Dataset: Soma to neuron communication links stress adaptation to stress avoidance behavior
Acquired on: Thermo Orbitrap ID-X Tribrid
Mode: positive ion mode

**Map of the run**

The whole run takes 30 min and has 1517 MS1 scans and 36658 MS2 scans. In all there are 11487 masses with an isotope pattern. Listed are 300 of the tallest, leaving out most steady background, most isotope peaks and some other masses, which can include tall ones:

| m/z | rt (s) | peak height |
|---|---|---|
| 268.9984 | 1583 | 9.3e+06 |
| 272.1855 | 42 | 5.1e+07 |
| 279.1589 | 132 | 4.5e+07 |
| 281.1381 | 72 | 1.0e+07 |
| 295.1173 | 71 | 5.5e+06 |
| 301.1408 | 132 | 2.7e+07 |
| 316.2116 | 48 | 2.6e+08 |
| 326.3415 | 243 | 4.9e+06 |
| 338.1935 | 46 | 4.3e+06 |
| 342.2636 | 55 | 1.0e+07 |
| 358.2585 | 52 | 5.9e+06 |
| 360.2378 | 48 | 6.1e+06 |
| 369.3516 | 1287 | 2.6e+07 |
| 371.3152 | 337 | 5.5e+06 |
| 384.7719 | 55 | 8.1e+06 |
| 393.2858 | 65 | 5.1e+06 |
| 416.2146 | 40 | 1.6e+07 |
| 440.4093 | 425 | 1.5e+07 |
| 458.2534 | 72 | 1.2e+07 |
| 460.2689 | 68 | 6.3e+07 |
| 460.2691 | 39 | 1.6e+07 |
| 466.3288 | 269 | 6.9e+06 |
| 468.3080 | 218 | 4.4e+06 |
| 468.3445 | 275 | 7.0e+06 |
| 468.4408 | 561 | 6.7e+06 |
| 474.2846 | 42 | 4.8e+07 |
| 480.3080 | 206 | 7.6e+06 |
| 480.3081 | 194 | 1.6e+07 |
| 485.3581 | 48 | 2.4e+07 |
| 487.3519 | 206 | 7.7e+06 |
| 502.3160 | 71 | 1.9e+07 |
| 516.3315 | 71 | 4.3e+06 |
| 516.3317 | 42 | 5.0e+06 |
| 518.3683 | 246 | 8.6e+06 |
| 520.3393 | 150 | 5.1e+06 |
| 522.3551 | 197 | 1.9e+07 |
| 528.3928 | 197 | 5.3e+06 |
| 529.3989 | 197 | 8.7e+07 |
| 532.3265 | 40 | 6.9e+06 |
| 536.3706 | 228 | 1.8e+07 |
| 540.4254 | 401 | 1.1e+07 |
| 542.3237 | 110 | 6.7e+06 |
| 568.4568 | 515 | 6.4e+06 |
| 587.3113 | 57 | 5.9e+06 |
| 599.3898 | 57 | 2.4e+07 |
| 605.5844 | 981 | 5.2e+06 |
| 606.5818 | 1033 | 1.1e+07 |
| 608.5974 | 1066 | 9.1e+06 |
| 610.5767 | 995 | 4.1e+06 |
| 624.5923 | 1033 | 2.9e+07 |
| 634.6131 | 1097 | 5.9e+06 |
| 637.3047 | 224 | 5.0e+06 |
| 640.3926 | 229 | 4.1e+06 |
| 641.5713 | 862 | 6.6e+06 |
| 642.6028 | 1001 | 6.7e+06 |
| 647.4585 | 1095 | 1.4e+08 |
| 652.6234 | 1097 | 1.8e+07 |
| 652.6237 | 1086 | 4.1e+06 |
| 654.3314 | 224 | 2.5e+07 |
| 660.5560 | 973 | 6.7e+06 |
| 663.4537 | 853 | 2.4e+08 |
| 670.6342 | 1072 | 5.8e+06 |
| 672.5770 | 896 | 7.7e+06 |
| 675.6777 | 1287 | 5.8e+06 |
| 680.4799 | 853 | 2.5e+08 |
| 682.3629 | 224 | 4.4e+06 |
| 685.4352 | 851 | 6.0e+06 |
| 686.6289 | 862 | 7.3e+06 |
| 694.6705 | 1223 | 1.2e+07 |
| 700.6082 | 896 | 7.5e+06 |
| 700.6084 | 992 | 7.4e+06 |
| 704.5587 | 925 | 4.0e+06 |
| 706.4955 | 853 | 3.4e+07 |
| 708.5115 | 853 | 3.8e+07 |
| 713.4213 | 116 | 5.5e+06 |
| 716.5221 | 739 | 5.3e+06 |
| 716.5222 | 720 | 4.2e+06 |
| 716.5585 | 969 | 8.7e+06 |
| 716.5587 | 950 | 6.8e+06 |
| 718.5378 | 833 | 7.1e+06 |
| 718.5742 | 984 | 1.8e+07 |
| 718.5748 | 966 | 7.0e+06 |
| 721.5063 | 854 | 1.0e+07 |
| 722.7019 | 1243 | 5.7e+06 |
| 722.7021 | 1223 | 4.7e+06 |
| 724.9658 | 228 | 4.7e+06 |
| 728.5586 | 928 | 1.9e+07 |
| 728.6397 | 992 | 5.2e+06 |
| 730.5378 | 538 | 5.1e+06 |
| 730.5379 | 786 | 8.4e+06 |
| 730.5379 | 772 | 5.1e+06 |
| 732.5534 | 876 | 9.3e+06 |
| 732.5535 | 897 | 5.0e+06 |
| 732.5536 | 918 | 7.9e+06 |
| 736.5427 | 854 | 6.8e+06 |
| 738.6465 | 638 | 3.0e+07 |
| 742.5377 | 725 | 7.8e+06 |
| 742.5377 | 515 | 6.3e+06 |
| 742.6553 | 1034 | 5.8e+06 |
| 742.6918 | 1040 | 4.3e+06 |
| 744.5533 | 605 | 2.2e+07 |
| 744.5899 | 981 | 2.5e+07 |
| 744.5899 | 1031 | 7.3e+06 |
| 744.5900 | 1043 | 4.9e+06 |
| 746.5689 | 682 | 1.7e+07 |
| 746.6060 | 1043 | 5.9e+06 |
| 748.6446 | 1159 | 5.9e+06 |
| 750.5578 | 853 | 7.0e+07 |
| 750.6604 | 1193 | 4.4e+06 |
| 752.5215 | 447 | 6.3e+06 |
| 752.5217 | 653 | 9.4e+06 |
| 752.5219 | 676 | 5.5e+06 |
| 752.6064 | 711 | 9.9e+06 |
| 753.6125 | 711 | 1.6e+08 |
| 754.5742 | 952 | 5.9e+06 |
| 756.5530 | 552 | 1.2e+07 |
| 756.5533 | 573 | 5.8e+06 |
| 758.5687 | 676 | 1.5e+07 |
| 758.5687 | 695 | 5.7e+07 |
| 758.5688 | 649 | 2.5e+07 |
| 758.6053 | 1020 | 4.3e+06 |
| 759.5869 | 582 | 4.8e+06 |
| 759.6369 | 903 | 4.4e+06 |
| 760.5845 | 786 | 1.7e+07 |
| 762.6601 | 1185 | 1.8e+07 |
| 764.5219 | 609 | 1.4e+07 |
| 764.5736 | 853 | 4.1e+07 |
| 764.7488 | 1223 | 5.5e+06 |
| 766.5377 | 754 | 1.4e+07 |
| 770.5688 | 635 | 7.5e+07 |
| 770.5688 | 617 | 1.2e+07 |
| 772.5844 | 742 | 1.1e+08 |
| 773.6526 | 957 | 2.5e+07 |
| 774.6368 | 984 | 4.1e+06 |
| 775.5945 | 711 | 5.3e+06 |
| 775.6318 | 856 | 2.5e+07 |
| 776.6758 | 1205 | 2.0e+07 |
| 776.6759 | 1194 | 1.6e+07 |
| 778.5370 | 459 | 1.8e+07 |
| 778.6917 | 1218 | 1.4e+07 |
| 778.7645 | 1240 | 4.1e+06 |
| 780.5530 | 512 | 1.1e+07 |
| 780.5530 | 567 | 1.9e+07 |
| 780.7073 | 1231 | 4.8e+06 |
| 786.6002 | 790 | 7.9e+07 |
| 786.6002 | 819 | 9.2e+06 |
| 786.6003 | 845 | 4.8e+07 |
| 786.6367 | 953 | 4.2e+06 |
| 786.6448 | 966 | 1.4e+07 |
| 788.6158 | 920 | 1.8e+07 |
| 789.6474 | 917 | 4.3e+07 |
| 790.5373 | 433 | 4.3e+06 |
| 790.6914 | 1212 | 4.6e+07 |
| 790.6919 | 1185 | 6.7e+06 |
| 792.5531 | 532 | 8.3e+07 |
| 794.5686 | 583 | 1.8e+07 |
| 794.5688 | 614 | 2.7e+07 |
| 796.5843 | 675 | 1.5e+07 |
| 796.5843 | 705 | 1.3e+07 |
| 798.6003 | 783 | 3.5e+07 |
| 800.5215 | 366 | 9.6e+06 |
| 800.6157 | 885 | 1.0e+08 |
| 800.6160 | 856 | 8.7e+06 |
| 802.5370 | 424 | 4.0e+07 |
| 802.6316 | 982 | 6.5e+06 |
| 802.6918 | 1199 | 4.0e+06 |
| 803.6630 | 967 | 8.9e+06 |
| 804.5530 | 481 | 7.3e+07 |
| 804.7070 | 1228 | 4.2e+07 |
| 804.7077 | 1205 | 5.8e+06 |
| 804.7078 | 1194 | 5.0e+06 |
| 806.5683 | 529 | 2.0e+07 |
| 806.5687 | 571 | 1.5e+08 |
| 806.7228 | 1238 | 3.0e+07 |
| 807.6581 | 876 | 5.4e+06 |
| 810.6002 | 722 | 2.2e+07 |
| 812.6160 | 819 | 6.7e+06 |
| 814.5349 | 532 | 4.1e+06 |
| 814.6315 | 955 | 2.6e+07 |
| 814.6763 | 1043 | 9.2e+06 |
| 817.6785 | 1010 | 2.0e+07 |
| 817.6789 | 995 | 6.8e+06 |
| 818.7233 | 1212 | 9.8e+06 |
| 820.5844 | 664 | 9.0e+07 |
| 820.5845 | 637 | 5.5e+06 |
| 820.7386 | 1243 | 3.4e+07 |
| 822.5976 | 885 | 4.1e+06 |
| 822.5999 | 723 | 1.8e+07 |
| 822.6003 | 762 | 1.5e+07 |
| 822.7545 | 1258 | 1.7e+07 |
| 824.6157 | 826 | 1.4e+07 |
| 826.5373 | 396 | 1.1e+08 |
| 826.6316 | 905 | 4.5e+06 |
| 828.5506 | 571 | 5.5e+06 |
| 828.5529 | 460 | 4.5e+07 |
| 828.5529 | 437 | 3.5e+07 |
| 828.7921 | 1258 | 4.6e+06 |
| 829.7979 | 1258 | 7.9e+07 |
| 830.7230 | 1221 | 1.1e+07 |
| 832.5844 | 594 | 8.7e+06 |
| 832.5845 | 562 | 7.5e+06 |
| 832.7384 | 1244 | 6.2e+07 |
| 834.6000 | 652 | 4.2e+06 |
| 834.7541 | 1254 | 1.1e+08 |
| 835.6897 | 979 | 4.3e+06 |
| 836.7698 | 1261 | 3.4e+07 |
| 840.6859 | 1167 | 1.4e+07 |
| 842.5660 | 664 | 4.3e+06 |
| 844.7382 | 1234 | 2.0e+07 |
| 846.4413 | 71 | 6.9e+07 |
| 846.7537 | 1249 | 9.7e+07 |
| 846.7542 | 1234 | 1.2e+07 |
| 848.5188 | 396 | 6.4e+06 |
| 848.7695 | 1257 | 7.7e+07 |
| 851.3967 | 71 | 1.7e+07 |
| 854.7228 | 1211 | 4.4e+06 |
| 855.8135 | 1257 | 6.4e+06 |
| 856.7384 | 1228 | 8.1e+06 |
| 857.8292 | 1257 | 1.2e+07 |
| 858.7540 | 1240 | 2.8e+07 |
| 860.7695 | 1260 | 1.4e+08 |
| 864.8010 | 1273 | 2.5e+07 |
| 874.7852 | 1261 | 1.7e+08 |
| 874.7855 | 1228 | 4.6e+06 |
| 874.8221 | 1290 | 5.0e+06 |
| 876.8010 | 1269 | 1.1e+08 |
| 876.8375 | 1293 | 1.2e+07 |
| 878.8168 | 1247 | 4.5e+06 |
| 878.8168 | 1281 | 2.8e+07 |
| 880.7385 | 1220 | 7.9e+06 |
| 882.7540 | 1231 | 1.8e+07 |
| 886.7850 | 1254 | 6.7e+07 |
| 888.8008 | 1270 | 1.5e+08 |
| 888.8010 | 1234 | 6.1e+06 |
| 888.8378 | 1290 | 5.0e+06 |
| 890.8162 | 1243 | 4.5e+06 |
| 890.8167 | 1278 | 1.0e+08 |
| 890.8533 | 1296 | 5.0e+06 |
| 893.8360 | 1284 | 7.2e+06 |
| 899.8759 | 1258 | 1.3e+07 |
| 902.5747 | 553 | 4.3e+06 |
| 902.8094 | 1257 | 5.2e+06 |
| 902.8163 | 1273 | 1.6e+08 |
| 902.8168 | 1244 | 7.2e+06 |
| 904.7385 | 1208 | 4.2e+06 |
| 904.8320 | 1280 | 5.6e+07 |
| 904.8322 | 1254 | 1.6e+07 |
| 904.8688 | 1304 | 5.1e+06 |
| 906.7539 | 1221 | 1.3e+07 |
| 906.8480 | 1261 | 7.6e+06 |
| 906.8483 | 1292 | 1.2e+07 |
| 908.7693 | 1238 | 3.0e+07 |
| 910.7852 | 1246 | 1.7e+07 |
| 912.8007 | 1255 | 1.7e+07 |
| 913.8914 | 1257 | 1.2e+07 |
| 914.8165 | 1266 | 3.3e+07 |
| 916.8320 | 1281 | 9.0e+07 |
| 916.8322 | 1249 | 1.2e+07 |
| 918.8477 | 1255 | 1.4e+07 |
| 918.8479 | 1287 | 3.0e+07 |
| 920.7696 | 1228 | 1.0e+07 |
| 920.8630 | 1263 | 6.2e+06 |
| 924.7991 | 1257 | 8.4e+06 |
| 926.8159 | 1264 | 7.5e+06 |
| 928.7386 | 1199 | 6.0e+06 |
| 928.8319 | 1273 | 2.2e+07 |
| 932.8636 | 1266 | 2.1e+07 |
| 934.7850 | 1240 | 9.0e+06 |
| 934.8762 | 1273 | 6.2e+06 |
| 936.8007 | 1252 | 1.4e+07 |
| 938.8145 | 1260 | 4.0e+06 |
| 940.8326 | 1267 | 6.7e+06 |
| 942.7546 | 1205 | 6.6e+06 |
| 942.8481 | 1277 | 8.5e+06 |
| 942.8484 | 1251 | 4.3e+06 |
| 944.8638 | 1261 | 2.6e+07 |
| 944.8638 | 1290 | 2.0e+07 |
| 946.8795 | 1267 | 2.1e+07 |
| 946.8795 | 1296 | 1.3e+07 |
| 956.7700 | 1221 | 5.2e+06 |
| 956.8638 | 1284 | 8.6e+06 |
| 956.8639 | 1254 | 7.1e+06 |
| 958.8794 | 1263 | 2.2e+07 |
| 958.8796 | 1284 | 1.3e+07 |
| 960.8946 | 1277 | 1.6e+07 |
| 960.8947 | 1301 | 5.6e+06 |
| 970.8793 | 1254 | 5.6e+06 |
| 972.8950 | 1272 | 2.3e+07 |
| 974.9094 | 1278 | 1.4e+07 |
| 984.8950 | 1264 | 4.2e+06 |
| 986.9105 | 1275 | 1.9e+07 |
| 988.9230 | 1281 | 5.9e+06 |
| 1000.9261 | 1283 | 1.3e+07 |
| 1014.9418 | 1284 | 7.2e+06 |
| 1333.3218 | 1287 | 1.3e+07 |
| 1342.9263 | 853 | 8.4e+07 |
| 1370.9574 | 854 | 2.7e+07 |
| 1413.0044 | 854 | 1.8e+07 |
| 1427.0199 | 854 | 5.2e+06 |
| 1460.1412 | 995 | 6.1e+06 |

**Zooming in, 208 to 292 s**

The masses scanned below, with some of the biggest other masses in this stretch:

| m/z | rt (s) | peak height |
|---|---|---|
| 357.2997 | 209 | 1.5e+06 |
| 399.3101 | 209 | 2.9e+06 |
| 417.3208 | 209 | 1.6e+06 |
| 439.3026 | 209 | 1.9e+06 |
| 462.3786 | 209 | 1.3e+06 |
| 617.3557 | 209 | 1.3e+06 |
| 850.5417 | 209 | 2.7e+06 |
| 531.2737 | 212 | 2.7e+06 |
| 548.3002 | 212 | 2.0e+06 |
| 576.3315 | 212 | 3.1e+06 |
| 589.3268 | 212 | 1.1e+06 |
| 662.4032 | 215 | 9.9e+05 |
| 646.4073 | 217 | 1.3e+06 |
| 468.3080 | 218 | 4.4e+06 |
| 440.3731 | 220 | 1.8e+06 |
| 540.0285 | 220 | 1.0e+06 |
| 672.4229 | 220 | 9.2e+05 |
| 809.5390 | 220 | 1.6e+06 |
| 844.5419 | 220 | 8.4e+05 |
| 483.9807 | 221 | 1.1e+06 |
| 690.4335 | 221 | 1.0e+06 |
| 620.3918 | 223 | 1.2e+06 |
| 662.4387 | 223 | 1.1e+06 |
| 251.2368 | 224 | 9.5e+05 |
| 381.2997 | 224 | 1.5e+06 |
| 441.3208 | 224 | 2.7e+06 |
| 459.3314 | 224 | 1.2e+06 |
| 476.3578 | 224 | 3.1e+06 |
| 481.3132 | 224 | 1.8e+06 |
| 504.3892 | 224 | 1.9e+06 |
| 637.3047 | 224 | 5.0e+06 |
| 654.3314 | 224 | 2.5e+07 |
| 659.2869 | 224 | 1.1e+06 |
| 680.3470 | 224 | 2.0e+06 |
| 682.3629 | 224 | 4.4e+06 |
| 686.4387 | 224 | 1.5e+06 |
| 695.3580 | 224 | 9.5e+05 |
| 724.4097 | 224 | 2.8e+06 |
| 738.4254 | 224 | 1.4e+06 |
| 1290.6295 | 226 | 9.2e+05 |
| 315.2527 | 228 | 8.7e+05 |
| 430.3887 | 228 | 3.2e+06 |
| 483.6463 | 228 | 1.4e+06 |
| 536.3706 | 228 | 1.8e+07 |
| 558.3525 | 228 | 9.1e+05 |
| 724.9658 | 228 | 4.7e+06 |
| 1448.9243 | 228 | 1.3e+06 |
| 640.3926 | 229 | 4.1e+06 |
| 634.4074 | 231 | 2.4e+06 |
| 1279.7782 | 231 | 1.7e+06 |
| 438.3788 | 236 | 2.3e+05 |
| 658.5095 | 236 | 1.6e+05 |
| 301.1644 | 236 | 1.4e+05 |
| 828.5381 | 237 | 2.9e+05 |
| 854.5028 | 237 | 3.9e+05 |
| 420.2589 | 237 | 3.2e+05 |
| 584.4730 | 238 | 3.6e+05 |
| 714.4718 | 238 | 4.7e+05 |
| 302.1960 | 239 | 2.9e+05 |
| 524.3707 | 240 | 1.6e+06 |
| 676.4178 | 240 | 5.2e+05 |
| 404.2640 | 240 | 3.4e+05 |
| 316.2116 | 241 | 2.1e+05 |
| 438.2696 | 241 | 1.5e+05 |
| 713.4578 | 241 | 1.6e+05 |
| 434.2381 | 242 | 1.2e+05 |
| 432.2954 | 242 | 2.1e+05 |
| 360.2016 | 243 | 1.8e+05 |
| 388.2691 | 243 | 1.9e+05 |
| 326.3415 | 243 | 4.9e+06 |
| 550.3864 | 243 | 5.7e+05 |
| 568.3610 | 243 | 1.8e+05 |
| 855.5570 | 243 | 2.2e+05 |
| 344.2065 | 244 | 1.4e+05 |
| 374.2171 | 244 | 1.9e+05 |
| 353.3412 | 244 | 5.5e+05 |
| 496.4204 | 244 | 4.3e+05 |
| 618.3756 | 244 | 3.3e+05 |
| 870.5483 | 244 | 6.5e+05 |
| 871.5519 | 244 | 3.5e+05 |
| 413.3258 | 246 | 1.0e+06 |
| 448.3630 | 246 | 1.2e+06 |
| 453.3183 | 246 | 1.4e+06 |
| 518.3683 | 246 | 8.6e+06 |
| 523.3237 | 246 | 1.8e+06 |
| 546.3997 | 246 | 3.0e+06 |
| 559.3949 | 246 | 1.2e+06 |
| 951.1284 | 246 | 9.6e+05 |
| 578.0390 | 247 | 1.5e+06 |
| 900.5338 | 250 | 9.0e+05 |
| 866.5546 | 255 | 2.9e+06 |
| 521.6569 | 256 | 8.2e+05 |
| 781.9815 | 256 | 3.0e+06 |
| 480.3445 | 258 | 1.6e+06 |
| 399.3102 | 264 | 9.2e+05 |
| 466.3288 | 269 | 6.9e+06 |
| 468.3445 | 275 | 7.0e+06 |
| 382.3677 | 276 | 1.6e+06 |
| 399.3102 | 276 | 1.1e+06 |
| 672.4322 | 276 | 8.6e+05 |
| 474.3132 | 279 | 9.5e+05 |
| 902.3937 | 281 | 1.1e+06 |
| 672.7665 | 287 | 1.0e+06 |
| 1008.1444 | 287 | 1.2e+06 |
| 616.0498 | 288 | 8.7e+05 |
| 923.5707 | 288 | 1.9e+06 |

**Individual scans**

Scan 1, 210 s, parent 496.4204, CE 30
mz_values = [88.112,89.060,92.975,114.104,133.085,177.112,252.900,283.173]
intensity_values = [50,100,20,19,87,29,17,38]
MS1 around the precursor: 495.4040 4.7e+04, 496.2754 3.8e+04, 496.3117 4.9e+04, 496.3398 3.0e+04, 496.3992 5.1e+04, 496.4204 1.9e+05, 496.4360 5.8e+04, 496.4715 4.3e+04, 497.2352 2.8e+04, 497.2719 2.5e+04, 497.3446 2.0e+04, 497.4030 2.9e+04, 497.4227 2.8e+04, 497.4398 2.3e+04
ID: The ion is C26H58NO7+.

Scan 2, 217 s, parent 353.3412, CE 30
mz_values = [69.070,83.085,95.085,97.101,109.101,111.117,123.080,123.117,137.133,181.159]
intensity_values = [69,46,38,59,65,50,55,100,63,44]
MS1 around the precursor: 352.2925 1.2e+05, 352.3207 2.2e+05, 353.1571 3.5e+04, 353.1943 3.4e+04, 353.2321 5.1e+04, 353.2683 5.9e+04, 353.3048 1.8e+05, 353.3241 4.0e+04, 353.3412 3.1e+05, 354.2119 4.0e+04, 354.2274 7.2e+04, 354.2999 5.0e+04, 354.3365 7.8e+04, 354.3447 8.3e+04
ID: C23H45O2+; most likely C23H44O2 as [M+H]+. No structure assigned. The spectrum may be mixed.
Assigned peaks: 181.159 = C12H21O+; 137.133 = C10H17+; 123.117 = C9H15+; 123.080 = C8H11O+; 111.117 = C8H15+; 109.101 = C8H13+; 97.101 = C7H13+; 95.085 = C7H11+; 83.085 = C6H11+; 69.070 = C5H9+

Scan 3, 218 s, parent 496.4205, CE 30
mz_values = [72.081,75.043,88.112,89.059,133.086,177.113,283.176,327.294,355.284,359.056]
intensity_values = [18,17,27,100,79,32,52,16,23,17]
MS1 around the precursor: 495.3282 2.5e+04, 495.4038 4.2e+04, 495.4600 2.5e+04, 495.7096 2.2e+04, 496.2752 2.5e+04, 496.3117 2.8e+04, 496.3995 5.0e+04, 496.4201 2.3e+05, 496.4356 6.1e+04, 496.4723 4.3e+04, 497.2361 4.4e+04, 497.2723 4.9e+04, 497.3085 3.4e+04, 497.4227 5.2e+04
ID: The ion is C26H58NO7+.
Assigned peaks: 75.043 = C3H7O2+

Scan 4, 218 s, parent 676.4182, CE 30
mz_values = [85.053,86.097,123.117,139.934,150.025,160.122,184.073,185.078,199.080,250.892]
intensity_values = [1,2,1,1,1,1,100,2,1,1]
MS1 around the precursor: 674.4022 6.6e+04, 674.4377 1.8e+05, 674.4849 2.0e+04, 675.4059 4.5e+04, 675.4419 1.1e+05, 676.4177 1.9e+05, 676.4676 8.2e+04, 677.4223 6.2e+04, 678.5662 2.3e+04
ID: Probably PC 26:3;O2, C34H62NO10P, as [M+H]+.
Assigned peaks: 184.073 = C5H15NO4P+

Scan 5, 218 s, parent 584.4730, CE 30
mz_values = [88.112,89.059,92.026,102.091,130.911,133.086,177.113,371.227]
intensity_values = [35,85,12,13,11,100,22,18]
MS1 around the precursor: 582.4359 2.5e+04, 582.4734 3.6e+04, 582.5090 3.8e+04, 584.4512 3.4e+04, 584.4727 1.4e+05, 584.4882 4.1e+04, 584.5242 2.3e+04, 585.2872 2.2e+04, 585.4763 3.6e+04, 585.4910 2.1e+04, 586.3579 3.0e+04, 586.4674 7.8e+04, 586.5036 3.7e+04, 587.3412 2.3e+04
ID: The ion is C30H66NO9+. Class: Organooxygen compounds.
Assigned peaks: 371.227 = C16H35O9+; 177.113 = C8H17O4+; 133.086 = C6H13O3+; 92.026 = C6H4O+•; 89.059 = C4H9O2+

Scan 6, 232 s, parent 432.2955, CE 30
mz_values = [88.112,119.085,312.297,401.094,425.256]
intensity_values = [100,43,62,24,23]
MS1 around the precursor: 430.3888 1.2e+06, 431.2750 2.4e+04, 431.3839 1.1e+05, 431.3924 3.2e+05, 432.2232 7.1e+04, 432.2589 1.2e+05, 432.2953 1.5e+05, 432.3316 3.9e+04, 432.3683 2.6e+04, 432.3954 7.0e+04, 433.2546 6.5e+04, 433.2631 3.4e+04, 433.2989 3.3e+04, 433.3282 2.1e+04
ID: Low-mass fragments fit 119.085 C9H11+, 88.112 C5H14N+. The spectrum may be mixed.

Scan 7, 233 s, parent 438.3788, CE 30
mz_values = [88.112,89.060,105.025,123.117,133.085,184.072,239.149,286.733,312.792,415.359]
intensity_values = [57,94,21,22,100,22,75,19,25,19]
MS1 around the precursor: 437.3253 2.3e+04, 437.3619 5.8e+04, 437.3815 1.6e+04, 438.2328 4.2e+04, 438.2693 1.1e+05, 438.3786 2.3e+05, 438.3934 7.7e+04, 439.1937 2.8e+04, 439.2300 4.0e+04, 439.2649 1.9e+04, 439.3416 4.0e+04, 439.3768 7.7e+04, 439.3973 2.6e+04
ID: Tentative composition C23H52NO6+. The spectrum may be mixed.
Assigned peaks: 239.149 = C10H23O6+; 123.117 = C9H15+

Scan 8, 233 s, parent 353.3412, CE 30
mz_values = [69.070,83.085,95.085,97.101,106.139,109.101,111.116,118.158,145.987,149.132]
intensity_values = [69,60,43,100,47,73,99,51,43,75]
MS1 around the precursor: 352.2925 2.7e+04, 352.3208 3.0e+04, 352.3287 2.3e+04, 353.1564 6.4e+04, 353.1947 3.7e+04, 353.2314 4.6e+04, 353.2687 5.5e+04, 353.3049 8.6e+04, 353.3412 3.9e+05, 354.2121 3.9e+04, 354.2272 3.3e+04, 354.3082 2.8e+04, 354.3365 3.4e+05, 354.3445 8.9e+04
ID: C23H45O2+; most likely C23H44O2 as [M+H]+. No structure assigned.
Assigned peaks: 149.132 = C11H17+; 111.116 = C8H15+; 109.101 = C8H13+; 97.101 = C7H13+; 95.085 = C7H11+; 83.085 = C6H11+; 69.070 = C5H9+

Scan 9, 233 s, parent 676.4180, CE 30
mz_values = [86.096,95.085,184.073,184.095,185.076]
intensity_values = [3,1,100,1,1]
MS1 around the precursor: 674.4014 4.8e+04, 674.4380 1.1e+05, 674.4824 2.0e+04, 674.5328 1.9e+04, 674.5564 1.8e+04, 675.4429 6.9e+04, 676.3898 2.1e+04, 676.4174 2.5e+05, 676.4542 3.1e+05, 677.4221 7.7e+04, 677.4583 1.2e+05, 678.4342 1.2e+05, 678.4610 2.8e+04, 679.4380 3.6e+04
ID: Probably PC 26:3;O2, C34H62NO10P, as [M+H]+. The spectrum may be mixed.
Assigned peaks: 184.073 = C5H15NO4P+

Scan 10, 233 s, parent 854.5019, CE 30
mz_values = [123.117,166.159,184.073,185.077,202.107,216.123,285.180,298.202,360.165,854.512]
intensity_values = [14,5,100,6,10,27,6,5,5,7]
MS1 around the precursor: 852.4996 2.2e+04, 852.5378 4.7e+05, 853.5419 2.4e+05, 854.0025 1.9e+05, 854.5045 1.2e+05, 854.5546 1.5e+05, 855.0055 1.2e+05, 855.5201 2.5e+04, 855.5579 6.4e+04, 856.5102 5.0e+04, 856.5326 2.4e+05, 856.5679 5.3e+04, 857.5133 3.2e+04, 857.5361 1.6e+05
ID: Low-mass fragments fit 166.159 C11H20N+, 123.117 C9H15+. The spectrum may be mixed.

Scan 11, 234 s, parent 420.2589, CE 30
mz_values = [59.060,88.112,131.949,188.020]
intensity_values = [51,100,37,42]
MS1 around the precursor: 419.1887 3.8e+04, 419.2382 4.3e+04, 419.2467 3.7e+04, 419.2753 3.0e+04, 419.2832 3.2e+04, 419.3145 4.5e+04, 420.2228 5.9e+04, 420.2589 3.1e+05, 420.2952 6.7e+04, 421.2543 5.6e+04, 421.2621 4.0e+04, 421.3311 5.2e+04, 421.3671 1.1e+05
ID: Tentative composition C20H38NO8+. A better scan would help confirm this.

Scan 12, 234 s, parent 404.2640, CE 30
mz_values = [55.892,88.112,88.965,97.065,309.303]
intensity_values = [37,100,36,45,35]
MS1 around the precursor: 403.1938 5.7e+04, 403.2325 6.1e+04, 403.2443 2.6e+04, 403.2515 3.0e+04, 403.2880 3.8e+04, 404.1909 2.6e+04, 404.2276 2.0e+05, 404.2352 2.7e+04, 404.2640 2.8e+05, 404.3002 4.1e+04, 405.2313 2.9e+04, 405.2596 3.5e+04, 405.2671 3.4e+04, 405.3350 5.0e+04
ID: Tentative composition C20H38NO7+. A better scan would help confirm this. The spectrum may be mixed.
Assigned peaks: 97.065 = C6H9O+; 88.112 = C5H14N+

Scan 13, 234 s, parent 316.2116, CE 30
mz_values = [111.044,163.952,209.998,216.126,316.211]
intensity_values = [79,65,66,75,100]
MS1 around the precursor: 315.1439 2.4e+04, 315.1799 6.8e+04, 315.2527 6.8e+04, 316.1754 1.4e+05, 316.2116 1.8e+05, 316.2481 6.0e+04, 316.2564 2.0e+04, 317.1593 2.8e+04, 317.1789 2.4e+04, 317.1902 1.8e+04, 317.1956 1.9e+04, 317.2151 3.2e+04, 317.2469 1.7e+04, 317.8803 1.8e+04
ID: Tentative composition C16H30NO5+. Some main peaks are unassigned, so the spectrum may be mixed. The spectrum may be mixed.

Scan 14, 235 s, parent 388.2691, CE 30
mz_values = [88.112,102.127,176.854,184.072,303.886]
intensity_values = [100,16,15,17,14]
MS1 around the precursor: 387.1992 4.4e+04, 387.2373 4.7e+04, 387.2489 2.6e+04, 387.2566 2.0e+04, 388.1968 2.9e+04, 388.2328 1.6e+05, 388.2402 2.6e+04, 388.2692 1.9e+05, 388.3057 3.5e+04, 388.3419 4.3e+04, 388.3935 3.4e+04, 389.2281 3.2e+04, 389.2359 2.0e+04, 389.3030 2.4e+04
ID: Candidate ion formulas, none certain: C20H38NO6+, score 0.73. Assuming C20H38NO6+: assigned product ions: 102.127 C6H16N+, 88.112 C5H14N+. The spectrum may be mixed.

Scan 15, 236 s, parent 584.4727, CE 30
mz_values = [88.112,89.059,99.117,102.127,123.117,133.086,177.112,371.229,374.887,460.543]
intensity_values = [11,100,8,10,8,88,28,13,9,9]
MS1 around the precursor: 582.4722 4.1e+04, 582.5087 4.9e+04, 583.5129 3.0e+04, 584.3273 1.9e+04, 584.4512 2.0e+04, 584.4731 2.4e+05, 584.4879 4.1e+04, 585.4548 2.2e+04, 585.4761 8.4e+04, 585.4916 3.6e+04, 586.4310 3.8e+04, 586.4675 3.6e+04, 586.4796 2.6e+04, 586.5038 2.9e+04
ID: Tentatively CCCCCCCCCCCCCCOCCOCCOCCOCCOCCOCCOCCOCCO or a related isomer (C30H62O9, [M+NH4]+). Class: Organooxygen compounds.
Assigned peaks: 177.112 = C8H17O4+; 133.086 = C6H13O3+; 123.117 = C9H15+; 99.117 = C7H15+; 89.059 = C4H9O2+

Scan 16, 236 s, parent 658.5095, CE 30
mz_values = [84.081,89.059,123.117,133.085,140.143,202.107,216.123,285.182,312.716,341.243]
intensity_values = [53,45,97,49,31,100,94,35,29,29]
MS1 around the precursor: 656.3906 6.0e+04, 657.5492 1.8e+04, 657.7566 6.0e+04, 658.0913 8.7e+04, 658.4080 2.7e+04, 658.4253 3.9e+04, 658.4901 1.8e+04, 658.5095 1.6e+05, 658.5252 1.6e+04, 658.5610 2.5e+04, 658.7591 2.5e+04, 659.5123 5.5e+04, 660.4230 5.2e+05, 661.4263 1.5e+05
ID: The ion is C33H72NO11+. Class: Organooxygen compounds. A better scan would help confirm this. The spectrum may be mixed.
Assigned peaks: 216.123 = C10H18NO4+; 202.107 = C9H16NO4+; 133.085 = C6H13O3+; 123.117 = C9H15+; 89.059 = C4H9O2+

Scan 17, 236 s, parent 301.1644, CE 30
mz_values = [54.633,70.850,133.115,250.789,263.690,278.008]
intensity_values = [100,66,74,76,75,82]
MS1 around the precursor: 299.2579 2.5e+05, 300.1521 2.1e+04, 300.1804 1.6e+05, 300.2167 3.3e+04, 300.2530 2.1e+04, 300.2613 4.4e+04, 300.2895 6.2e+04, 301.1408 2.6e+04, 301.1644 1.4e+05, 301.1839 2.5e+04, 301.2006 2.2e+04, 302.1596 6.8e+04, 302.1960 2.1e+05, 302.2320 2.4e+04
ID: Tentative composition C15H25O6+. Another ion of the same compound would help confirm this. Some main peaks are unassigned, so the spectrum may be mixed.

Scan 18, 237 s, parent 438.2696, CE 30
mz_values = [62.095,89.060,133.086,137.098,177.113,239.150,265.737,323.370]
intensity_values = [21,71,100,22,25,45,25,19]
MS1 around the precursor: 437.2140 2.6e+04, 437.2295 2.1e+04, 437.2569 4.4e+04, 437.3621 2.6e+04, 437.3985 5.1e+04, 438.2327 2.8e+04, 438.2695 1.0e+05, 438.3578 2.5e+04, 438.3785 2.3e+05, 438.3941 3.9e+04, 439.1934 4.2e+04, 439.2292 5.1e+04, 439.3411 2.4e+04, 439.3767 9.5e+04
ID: Tentative composition C20H40NO9+. The call may need more than this one scan. The spectrum may be mixed.
Assigned peaks: 177.113 = C8H17O4+; 133.086 = C6H13O3+; 89.060 = C4H9O2+

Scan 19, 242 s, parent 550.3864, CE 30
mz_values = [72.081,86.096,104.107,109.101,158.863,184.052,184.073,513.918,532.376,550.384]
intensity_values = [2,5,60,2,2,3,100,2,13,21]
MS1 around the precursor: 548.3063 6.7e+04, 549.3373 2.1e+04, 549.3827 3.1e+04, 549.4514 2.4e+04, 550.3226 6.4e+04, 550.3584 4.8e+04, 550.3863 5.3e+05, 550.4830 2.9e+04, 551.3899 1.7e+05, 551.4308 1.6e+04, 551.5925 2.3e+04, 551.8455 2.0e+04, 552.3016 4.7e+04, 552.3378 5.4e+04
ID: Fragments are those of a lysophosphatidylcholine. Mass fits LPC 20:1, C28H56NO7P, as [M+H]+.
Assigned peaks: 550.384 = C28H57NO7P+ precursor; 532.376 = C28H55NO6P+ loss of H2O; 184.073 = C5H15NO4P+; 104.107 = C5H14NO+; 86.096 = C5H12N+

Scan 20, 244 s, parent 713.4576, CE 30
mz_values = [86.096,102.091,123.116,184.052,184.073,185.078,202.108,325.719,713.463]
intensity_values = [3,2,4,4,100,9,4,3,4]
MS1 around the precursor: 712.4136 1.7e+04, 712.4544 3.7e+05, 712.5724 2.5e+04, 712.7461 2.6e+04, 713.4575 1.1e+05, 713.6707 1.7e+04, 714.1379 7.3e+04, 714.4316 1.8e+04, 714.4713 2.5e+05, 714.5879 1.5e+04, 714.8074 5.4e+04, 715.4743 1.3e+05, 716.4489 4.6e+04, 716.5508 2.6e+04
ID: A weak lead: PS O-32:5, C38H66NO9P, [M+H]+. What was isolated is the M+1 isotope of that ion. The spectrum may be mixed.

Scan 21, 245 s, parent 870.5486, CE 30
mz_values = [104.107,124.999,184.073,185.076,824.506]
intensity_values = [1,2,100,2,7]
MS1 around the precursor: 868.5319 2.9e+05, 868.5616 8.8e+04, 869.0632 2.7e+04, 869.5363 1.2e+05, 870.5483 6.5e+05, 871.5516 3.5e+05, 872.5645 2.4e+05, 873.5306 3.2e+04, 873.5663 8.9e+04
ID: Tentative composition C46H81NO12P+.
Possible structures for C46H81NO12P [M+H]+ (probability): CCCCCC(O)C=CC1C(=O)CC(O)C1CCCCCCC(=O)OCC(COP(=O)(O)OCC[N+](C)(C)C)OC(=O)CCCCCCCCc1oc(CCC)c(C)c1C: 0.06; CCCCCC(O)C=CC1C(=O)CC(O)C1CCCCCCC(=O)OC(COC(=O)CCCCCCCCc1oc(CCC)c(C)c1C)COP(=O)(O)OCC[N+](C)(C)C: 0.06; other: 0.88
Assigned peaks: 824.506 = C44H75NO11P+ loss of C2H6O; 184.073 = C5H15NO4P+

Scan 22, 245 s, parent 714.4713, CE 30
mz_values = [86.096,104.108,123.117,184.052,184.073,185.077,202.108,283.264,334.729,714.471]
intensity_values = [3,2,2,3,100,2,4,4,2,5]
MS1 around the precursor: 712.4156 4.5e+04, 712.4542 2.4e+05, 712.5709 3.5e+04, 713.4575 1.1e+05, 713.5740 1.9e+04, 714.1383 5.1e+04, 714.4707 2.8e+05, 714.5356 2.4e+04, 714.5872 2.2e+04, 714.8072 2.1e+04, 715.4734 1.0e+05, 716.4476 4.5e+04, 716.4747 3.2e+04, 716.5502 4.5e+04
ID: Tentative composition C38H69NO9P+. Class: Glycerophospholipids. A better scan would help confirm this.
Assigned peaks: 714.471 = C38H69NO9P+ precursor; 184.073 = C5H15NO4P+

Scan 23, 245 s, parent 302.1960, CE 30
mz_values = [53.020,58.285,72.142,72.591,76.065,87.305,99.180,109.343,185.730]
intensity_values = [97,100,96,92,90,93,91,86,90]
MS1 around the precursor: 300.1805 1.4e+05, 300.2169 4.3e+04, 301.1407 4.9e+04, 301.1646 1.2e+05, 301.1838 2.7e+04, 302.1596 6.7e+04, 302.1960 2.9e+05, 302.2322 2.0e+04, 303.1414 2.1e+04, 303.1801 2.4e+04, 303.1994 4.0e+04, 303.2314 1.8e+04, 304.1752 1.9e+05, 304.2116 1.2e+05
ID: Tentative composition C15H28NO5+. A better scan would help confirm this. Some main peaks are unassigned, so the spectrum may be mixed.

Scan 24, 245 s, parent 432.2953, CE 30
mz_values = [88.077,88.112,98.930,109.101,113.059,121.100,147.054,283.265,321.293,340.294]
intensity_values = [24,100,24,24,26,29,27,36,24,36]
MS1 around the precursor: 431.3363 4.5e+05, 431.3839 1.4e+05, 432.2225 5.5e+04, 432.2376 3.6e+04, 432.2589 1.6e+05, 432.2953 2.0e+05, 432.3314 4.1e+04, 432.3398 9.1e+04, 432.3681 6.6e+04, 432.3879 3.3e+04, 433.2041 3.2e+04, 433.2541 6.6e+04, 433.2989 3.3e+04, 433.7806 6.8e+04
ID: Low-mass fragments fit 109.101 C8H13+, 88.112 C5H14N+. The spectrum may be mixed.

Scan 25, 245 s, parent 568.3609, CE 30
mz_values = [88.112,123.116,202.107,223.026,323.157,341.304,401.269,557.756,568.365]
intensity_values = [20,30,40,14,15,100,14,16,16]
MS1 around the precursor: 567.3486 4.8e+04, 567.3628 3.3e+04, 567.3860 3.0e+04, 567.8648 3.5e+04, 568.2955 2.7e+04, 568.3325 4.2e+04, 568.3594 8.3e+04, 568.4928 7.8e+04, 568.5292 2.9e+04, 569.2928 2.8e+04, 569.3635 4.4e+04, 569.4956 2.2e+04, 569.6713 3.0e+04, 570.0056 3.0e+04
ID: Candidate ion formulas, none certain: C27H55NO9P+, score 0.80. If right, neutral C27H54NO9P, [M+H]+. Assuming C27H55NO9P+: peaks explained: 401.269 C25H37O4+, 341.304 C21H41O3+, 202.107 C9H16NO4+, 123.116 C9H15+, 88.112 C5H14N+. The spectrum may be mixed.

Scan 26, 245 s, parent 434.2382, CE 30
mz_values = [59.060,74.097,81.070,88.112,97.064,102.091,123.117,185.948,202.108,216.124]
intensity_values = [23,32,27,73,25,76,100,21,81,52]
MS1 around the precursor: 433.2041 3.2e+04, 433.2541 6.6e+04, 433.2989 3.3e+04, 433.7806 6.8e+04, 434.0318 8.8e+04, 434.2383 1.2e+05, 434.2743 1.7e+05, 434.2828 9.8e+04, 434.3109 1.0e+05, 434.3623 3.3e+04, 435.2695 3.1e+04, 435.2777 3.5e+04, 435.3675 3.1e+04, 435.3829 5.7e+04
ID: Low-mass fragments fit 123.117 C9H15+, 102.091 C5H12NO+, 97.064 C6H9O+, 88.112 C5H14N+, 81.070 C6H9+, 74.097 C4H12N+, 59.060 C2H7N2+. The spectrum may be mixed.

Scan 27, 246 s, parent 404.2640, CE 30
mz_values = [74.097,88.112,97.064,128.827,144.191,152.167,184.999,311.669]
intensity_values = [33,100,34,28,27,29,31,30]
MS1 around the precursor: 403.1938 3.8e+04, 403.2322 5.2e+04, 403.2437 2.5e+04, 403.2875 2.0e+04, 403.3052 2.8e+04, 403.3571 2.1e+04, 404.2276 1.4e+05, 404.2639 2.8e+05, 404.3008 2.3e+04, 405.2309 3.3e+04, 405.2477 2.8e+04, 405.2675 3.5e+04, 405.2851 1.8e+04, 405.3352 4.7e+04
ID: Tentative composition C20H38NO7+. A better scan would help confirm this.
Assigned peaks: 97.064 = C6H9O+; 88.112 = C5H14N+; 74.097 = C4H12N+

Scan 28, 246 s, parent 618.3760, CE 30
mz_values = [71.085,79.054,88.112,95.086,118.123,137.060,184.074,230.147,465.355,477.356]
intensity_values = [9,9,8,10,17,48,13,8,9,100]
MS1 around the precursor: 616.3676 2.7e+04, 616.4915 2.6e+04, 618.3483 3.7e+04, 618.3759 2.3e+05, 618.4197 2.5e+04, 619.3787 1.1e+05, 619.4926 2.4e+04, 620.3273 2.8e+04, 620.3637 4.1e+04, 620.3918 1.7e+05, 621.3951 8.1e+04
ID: The ion is C31H57NO9P+. Class: Glycerophospholipids.
Assigned peaks: 477.356 = C29H49O5+; 184.074 = C5H15NO4P+; 137.060 = C8H9O2+; 118.123 = C6H16NO+; 95.086 = C7H11+; 88.112 = C5H14N+; 79.054 = C6H7+; 71.085 = C5H11+

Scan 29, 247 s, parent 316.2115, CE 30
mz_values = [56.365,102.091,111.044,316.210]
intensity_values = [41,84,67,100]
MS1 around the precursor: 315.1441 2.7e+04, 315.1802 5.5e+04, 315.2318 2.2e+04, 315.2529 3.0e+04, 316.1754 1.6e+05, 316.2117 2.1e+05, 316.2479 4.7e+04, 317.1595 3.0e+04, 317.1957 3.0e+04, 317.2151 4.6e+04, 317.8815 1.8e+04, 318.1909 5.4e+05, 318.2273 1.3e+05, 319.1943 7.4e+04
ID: Tentative composition C16H30NO5+. A better scan would help confirm this.
Assigned peaks: 316.210 = C16H30NO5+ precursor; 111.044 = C6H7O2+; 102.091 = C5H12NO+

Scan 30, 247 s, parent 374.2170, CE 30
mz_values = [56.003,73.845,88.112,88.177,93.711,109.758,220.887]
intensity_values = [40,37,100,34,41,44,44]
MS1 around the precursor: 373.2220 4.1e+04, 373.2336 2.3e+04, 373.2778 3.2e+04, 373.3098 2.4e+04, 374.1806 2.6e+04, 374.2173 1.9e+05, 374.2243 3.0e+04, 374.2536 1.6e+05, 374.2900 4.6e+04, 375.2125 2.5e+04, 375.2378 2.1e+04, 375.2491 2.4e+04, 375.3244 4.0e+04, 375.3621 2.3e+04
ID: Tentative composition C18H32NO7+. Another ion of the same compound would help confirm this. Some main peaks are unassigned, so the spectrum may be mixed. The spectrum may be mixed.

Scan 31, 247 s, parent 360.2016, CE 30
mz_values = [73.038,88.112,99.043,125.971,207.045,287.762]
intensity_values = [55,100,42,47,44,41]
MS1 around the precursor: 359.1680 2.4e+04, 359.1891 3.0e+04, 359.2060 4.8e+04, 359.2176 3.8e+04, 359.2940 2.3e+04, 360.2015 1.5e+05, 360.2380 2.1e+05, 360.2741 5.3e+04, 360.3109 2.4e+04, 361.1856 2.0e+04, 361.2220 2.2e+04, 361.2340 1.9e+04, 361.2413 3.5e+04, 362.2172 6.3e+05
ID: Tentative composition C17H30NO7+. Another ion of the same compound would help confirm this. Some main peaks are unassigned, so the spectrum may be mixed. The spectrum may be mixed.

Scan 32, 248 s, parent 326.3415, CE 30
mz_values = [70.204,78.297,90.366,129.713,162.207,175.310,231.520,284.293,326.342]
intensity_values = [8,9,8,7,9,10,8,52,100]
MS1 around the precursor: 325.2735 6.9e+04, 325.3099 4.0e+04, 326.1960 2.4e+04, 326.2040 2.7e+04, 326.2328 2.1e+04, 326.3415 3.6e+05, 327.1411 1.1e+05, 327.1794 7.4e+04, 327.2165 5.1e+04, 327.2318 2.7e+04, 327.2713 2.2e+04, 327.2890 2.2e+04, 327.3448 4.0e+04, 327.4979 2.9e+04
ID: The ion is C21H44NO+. A better scan would help confirm this.

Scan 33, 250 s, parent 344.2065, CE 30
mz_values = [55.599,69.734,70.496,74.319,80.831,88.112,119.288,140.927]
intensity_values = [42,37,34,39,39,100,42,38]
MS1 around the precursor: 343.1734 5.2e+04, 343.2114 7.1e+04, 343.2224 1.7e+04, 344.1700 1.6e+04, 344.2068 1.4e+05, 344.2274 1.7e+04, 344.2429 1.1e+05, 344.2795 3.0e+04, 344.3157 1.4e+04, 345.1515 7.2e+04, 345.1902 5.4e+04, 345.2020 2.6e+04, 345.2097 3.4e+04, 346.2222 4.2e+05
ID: Tentative composition C17H30NO6+. Another ion of the same compound would help confirm this. Some main peaks are unassigned, so the spectrum may be mixed. The spectrum may be mixed.

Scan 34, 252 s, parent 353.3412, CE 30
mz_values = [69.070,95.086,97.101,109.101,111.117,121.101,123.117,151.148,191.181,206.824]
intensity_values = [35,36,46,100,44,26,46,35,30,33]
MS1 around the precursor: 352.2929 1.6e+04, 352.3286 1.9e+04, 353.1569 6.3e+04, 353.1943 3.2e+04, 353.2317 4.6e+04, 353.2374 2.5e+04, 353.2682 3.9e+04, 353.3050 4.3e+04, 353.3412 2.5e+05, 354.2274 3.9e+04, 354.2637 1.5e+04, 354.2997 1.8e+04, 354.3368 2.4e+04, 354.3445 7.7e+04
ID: The ion is C23H45O2+.
Assigned peaks: 151.148 = C11H19+; 123.117 = C9H15+; 121.101 = C9H13+; 111.117 = C8H15+; 109.101 = C8H13+; 97.101 = C7H13+; 95.086 = C7H11+; 69.070 = C5H9+

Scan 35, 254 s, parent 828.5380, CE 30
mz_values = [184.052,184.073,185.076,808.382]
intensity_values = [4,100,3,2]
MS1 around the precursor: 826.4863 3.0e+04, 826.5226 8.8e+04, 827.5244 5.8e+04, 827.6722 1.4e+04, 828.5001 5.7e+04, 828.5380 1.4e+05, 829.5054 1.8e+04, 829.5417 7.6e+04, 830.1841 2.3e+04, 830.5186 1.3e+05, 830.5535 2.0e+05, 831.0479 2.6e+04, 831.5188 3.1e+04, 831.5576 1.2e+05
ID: Tentative composition C44H79NO11P+. Class: Glycerophospholipids.
Possible structures for C44H78NO11P [M+H]+ (probability): CCCCCC=CCC1C(=CC2OC2CCCC(=O)OC(COC(=O)CCCCCCCCCCCCCCC)COP(=O)([O-])OCC[N+](C)(C)C)C(=O)CC1O: 0.20; other: 0.80
Assigned peaks: 184.073 = C5H15NO4P+

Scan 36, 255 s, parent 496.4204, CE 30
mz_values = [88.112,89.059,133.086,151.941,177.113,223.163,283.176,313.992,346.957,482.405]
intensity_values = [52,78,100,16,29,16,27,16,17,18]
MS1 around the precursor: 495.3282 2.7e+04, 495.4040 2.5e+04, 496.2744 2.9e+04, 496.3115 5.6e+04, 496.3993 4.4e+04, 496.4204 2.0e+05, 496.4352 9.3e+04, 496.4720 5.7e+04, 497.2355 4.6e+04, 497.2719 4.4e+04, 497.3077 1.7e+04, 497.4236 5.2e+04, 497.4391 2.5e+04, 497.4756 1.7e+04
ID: Tentative composition C26H58NO7+. The spectrum may be mixed.

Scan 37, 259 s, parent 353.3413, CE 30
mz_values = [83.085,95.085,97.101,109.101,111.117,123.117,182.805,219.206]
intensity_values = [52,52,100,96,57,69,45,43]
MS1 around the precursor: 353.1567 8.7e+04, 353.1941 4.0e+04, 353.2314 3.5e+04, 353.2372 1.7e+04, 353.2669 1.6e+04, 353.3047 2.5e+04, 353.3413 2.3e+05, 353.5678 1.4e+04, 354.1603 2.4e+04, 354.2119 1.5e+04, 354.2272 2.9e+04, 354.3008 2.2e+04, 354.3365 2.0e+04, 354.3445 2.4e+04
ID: The ion is C23H45O2+.
Assigned peaks: 123.117 = C9H15+; 111.117 = C8H15+; 109.101 = C8H13+; 97.101 = C7H13+; 95.085 = C7H11+; 83.085 = C6H11+

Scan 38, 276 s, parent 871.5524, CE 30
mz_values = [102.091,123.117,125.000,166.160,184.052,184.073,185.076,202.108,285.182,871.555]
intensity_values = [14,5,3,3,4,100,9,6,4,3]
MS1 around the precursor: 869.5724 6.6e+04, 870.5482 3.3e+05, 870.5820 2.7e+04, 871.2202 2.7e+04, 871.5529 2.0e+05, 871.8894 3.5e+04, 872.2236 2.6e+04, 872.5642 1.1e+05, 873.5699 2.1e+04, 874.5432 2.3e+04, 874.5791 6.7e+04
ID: Tentative composition C46H81NO12P+. What was isolated is the M+1 isotope of that ion.

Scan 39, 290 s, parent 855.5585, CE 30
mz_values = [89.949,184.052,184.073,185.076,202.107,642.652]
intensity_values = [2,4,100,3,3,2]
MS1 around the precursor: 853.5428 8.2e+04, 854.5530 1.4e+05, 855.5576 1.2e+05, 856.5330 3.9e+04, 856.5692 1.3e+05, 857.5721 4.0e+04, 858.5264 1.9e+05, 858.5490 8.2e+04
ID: Tentative composition C46H81NO11P+. What was isolated is the M+1 isotope of that ion.

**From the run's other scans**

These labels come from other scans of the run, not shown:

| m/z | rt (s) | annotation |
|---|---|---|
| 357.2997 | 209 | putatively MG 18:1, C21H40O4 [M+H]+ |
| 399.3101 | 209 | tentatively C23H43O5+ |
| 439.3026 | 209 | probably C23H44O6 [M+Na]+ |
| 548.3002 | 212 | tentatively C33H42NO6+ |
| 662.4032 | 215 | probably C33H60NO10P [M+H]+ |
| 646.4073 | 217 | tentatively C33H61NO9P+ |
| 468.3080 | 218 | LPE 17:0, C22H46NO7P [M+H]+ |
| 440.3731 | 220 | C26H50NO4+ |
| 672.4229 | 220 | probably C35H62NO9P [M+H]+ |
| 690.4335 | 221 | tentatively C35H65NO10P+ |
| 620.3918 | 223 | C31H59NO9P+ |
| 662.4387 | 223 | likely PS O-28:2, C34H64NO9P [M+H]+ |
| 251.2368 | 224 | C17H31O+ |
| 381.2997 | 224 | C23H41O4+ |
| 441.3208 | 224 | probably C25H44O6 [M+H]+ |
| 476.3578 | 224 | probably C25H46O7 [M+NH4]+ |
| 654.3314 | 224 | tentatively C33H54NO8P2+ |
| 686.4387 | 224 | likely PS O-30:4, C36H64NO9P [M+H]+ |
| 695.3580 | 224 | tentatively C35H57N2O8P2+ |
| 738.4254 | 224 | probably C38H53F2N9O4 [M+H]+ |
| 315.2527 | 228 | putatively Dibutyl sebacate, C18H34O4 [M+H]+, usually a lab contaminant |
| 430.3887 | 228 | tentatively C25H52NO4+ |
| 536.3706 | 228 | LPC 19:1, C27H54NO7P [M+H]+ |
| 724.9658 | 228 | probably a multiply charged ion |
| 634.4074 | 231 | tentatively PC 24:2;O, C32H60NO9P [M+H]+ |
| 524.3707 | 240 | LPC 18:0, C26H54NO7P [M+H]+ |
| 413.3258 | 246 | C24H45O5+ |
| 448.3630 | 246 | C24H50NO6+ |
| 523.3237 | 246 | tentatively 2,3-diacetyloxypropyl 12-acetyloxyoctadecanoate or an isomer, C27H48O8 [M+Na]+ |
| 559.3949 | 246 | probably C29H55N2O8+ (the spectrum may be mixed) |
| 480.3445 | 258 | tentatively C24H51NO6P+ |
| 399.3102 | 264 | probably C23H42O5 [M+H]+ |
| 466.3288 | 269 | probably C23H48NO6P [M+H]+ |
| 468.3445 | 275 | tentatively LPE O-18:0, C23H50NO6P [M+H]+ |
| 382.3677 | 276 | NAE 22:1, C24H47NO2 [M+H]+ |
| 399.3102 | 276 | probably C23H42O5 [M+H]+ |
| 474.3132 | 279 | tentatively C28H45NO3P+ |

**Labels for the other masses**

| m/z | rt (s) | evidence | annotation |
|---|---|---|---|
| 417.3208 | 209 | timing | probably [M+H]+ of the molecule that gives 439.3026 (C23H44O6) |
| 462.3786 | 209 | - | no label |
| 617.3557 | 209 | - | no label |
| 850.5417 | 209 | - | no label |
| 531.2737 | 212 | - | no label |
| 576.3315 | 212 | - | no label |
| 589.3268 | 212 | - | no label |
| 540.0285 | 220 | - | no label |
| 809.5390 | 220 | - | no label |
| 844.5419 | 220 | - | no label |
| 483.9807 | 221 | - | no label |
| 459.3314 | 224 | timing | probably [M+H]+ of the molecule that gives 476.3578 (C25H46O7) |
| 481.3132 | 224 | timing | probably [M+Na]+ of the molecule that gives 476.3578 (C25H46O7) |
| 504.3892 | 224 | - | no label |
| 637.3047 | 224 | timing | probably [M+H]+ of the molecule that gives 654.3314 (tentatively C33H50O8P2) |
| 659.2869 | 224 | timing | probably [M+Na]+ of the molecule that gives 654.3314 (tentatively C33H50O8P2) |
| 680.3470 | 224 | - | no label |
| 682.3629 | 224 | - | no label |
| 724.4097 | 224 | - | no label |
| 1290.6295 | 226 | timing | probably [2M+NH4]+ of the molecule that gives 654.3314 (tentatively C33H50O8P2) |
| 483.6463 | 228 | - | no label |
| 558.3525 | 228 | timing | probably [M+Na]+ of the molecule that gives 536.3706 (LPC 19:1) |
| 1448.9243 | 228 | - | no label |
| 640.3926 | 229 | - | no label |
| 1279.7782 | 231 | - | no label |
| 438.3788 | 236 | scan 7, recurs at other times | tentatively C23H52NO6+ (the spectrum may be mixed) (perhaps background, or a peak's tail) |
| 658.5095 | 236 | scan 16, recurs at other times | probably C33H72NO11+ (the spectrum may be mixed) (perhaps background, or a peak's tail) |
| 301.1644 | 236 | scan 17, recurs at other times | tentatively C15H25O6+ (the spectrum may be mixed) (perhaps background, or a peak's tail) |
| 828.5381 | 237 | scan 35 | tentatively C44H79NO11P+ |
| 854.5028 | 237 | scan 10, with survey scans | probably an isotope peak of 854.0024 |
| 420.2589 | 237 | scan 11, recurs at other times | tentatively C20H38NO8+ (perhaps background, or a peak's tail) |
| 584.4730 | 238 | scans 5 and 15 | tentatively CCCCCCCCCCCCCCOCCOCCOCCOCCOCCOCCOCCOCCO or an isomer, C30H62O9 [M+NH4]+, usually a lab contaminant |
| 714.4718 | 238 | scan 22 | tentatively C38H69NO9P+ |
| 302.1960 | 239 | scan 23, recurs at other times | tentatively C15H28NO5+ (the spectrum may be mixed) (perhaps background, or a peak's tail) |
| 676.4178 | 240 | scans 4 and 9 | likely PC 26:3;O2, C34H62NO10P [M+H]+ |
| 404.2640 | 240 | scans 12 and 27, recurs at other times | tentatively C20H38NO7+ (the spectrum may be mixed) (perhaps background, or a peak's tail) |
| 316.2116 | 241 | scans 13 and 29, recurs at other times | tentatively C16H30NO5+ (the spectrum may be mixed) (perhaps background, or a peak's tail) |
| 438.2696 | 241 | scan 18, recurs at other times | tentatively C20H40NO9+ (the spectrum may be mixed) (perhaps background, or a peak's tail) |
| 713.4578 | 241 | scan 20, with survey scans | probably an isotope peak of 712.4543 |
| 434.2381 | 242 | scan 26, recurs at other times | no label (perhaps background, or a peak's tail) |
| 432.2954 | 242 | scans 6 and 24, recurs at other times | no label (perhaps background, or a peak's tail) |
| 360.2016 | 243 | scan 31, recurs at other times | tentatively C17H30NO7+ (the spectrum may be mixed) (perhaps background, or a peak's tail) |
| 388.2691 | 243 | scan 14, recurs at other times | no label (perhaps background, or a peak's tail) |
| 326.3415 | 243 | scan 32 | probably C21H44NO+ |
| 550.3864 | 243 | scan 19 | LPC 20:1, C28H56NO7P [M+H]+ |
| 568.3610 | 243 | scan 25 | no label |
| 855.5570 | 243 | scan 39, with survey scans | probably an isotope peak of 854.5535 |
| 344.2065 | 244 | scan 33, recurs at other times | tentatively C17H30NO6+ (the spectrum may be mixed) (perhaps background, or a peak's tail) |
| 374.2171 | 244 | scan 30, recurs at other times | tentatively C18H32NO7+ (the spectrum may be mixed) (perhaps background, or a peak's tail) |
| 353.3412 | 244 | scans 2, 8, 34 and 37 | probably C23H44O2 [M+H]+ (the spectrum may be mixed) |
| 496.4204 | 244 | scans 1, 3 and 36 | C26H58NO7+ |
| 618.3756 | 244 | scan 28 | C31H57NO9P+ |
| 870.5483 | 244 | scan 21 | tentatively C46H81NO12P+ |
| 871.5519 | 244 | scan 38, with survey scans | probably an isotope peak of 870.5483 |
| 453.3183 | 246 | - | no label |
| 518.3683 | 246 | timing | probably [M+NH4]+ of the molecule that gives 523.3237 (C27H48O8) |
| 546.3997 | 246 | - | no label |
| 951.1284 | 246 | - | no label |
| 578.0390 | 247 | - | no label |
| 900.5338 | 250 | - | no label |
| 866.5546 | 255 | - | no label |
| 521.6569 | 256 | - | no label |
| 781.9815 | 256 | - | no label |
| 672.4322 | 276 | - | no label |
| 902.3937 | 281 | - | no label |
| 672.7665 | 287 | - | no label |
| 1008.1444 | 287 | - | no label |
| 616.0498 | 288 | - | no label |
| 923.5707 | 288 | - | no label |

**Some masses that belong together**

- At 209 s, 2 masses probably come from one molecule, C23H44O6: 439.3026 [M+Na]+ and 417.3208 [M+H]+.
- At 224 s, 3 masses probably come from one molecule, C25H46O7: 476.3578 [M+NH4]+, 459.3314 [M+H]+ and 481.3132 [M+Na]+.
- At 224 s, 4 masses probably come from one molecule, C33H50O8P2: 654.3314 [M+NH4]+, 637.3047 [M+H]+, 659.2869 [M+Na]+ and 1290.6295 [2M+NH4]+.
- At 228 s, 2 masses probably come from one molecule, LPC 19:1 (C27H54NO7P): 536.3706 [M+H]+ and 558.3525 [M+Na]+.
- At 246 s, 2 masses probably come from one molecule, tentatively 2,3-diacetyloxypropyl 12-acetyloxyoctadecanoate or an isomer (C27H48O8): 523.3237 [M+Na]+ and 518.3683 [M+NH4]+.